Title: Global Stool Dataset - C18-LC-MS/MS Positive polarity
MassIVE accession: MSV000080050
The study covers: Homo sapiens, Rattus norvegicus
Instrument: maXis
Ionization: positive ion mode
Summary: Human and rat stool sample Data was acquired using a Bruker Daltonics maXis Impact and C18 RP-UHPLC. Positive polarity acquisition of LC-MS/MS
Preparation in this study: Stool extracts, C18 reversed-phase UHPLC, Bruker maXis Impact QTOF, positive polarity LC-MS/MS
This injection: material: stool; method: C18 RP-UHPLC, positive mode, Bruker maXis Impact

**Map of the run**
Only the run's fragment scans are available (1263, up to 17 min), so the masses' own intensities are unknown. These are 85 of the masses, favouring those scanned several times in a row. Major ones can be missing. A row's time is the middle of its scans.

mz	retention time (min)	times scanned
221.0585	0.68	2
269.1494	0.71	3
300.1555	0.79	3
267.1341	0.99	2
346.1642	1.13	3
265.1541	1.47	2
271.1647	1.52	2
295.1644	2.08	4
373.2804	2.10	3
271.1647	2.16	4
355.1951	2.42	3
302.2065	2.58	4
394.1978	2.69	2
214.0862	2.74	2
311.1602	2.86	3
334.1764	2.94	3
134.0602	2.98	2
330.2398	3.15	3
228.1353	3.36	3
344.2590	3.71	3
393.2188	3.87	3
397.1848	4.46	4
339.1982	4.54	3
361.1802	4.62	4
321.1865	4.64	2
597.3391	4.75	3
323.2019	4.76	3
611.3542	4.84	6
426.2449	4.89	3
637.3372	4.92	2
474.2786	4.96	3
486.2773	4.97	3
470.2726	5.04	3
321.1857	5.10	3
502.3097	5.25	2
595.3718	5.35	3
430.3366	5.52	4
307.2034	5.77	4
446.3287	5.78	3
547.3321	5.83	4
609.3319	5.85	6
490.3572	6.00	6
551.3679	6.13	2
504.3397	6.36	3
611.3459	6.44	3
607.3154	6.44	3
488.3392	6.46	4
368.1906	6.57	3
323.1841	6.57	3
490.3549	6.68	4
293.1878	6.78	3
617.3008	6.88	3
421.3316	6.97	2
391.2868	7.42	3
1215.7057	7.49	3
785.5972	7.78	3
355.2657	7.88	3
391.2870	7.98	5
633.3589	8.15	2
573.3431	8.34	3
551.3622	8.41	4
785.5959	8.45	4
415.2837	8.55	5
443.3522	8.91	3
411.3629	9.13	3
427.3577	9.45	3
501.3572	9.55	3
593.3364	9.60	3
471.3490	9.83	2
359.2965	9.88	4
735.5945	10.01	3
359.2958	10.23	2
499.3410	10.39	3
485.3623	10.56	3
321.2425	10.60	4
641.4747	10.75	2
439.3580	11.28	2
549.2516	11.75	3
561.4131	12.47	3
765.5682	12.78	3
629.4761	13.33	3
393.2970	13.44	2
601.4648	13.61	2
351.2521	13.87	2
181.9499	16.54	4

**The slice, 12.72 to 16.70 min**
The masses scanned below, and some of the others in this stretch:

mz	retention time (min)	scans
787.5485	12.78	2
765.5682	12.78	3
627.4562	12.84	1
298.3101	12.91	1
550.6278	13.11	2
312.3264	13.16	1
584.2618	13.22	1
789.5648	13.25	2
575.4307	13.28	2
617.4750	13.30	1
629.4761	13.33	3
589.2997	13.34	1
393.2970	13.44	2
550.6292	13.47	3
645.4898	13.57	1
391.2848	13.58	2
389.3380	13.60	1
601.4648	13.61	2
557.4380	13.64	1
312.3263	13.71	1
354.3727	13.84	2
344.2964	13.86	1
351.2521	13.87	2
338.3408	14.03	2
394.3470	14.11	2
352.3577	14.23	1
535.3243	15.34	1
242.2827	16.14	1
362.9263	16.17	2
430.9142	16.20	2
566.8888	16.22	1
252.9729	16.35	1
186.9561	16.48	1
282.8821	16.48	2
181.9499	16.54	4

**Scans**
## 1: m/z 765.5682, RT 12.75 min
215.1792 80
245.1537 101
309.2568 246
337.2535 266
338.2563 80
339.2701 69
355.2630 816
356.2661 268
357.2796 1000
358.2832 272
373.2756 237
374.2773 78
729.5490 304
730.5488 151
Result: Ion formula probably C48H77O7+. (p = 0.51).
Chance of each structure for C48H76O7 [M+H]+:
  CC(CCC(=O)OC1CCC2(C)C(CCC3C2CC(O)C2(C)C(C(C)CCC(=O)O)CCC32)C1)C1CCC2C3CCC4CC(O)CCC4(C)C3CC(=O)C12C (0.28)
  other (0.72)
Fragment ions:
  729.5490 = C48H73O5+ (loss of 2 H2O)
  373.2756 = C24H37O3+
  357.2796 = C24H37O2+
  355.2630 = C24H35O2+
  339.2701 = C24H35O+
  337.2535 = C24H33O+
  309.2568 = C23H33+
  245.1537 = C16H21O2+
  215.1792 = C16H23+

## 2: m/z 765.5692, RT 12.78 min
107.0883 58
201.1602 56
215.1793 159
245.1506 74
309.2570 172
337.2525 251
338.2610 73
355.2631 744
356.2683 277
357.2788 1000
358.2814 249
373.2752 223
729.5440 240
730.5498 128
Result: Ion formula probably C48H77O7+. (p = 0.51).
Chance of each structure for C48H76O7 [M+H]+:
  CC(CCC(=O)OC1CCC2(C)C(CCC3C2CC(O)C2(C)C(C(C)CCC(=O)O)CCC32)C1)C1CCC2C3CCC4CC(O)CCC4(C)C3CC(=O)C12C (0.28)
  other (0.72)
Fragment ions:
  729.5440 = C48H73O5+ (loss of 2 H2O)
  373.2752 = C24H37O3+
  357.2788 = C24H37O2+
  355.2631 = C24H35O2+
  337.2525 = C24H33O+
  309.2570 = C23H33+
  215.1793 = C16H23+

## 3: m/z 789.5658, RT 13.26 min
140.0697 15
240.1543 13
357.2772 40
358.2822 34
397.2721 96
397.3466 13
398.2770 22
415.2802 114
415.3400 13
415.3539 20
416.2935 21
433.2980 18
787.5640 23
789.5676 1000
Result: Ion formula probably C48H78NaO7+. Another ion of the same compound would help confirm this. (p = 0.81).
Fragment ions:
  433.2980 = C26H41O5+
  415.3539 = C26H48NaO2+
  415.3400 = C24H47O5+
  415.2802 = C24H40NaO4+
  357.2772 = C22H38NaO2+

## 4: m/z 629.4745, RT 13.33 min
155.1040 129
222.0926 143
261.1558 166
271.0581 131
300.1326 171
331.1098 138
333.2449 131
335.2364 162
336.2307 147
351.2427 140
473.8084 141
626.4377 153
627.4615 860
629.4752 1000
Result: Unknown.

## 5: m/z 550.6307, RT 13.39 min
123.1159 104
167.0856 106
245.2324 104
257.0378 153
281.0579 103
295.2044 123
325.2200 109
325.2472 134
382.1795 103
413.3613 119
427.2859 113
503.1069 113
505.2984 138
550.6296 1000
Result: Ion formula probably C38H80N+.

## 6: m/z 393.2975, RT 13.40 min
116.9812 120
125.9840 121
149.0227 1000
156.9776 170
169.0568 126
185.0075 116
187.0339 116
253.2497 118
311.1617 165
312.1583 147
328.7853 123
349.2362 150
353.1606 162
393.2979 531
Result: Ion formula probably C22H42NaO4+. A better scan would help confirm this. Much of the strong signal is not assigned to this ion.

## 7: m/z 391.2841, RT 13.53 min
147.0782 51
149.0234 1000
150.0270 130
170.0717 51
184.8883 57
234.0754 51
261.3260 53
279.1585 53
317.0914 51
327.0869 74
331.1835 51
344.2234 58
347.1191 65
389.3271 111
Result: Likely formula C24H38O4 ([M+H]+, ion C24H39O4+). A better scan would help confirm this. (p = 0.71).
Fragment ions:
  279.1585 = C16H23O4+
  149.0234 = C8H5O3+

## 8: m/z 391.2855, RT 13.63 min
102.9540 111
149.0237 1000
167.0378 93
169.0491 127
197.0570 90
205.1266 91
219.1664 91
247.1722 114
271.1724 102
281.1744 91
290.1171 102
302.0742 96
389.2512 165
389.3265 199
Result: The ion is C24H39O4+. (p = 0.96). Class: Benzene and substituted derivatives.
Fragment ions:
  281.1744 = C16H25O4+
  169.0491 = C8H9O4+
  149.0237 = C8H5O3+

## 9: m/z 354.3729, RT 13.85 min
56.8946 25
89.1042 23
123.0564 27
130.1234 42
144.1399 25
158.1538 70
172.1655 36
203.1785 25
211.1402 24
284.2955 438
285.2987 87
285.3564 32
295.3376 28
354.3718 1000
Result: Likely amylamine-C18:0, CCCCCCCCCCCCCCCCCC(=O)NCCCCC or a close isomer (C23H47NO, [M+H]+). (p = 0.74).
Fragment ions:
  354.3718 = C23H48NO+ (precursor)
  295.3376 = C21H43+ (loss of C2H5NO)
  284.2955 = C18H38NO+ (loss of C5H10)
  158.1538 = C9H20NO+
  130.1234 = C7H16NO+

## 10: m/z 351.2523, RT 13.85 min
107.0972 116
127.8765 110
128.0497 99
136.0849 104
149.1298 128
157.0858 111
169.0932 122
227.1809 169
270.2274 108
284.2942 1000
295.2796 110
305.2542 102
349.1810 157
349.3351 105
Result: Fragments with one fitting formula: 128.0497 C9H6N+.

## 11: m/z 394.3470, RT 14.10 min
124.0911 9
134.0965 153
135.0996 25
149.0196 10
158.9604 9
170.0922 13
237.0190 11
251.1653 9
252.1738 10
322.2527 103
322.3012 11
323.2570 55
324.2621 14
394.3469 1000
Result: Likely formula C28H43N ([M+H]+, ion C28H44N+). A better scan would help confirm this. (p = 0.90).
Fragment ions:
  394.3469 = C28H44N+ (precursor)
  322.2527 = C23H32N+ (loss of C5H12)
  252.1738 = C18H22N+
  134.0965 = C9H12N+

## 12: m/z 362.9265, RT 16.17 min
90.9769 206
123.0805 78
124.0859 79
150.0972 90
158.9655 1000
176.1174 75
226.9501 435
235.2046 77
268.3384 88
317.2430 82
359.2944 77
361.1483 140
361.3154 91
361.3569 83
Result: No confident match or formula.

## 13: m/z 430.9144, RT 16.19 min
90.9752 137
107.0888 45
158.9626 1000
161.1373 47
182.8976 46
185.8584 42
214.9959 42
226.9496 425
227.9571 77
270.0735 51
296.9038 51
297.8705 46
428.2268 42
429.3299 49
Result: Reads as salt cluster ion. A better scan would help confirm this. (p = 0.72)

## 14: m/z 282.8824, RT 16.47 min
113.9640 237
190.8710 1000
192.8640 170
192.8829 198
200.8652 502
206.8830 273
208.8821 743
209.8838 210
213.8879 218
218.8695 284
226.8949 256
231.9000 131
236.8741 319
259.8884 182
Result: Reads as inorganic or metal-containing ion. (p = 0.80)

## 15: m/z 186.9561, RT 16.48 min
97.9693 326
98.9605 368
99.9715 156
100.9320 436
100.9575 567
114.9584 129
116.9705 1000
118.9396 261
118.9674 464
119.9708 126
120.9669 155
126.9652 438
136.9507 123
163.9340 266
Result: Reads as inorganic or metal-containing ion. (p = 0.80)

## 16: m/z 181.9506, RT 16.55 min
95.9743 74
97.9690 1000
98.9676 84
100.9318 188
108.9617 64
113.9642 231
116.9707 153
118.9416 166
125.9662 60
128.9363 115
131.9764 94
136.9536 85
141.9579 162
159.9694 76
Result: Reads as inorganic or metal-containing ion. (p = 0.80)

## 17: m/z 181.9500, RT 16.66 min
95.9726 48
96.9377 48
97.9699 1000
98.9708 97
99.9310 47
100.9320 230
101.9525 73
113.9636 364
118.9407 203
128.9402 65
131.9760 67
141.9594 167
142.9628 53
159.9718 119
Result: Reads as inorganic or metal-containing ion. (p = 0.80)

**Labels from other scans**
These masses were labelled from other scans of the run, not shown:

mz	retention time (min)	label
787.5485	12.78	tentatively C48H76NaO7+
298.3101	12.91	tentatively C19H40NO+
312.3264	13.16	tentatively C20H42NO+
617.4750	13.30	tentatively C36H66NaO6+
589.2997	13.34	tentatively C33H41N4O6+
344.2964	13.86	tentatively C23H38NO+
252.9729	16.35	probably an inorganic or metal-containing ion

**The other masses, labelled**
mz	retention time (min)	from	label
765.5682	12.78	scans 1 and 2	tentatively C48H77O7+
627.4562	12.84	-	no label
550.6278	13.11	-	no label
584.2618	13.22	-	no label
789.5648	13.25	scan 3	tentatively C48H78NaO7+
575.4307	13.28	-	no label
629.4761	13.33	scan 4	no label
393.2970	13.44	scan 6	tentatively C22H42NaO4+ (the spectrum may be mixed)
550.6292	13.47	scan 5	tentatively C38H80N+
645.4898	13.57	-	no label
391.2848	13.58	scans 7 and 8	probably C24H38O4 [M+H]+
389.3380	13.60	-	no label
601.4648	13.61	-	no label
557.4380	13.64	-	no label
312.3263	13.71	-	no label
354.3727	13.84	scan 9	likely amylamine-C18:0 or an isomer, C23H47NO [M+H]+
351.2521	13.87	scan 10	no label
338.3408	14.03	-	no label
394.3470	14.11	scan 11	probably C28H43N [M+H]+
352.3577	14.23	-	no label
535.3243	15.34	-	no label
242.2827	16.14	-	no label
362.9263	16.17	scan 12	no label
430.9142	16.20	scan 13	probably a salt cluster ion
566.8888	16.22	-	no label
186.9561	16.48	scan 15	probably an inorganic or metal-containing ion
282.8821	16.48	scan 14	probably an inorganic or metal-containing ion
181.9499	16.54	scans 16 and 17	probably an inorganic or metal-containing ion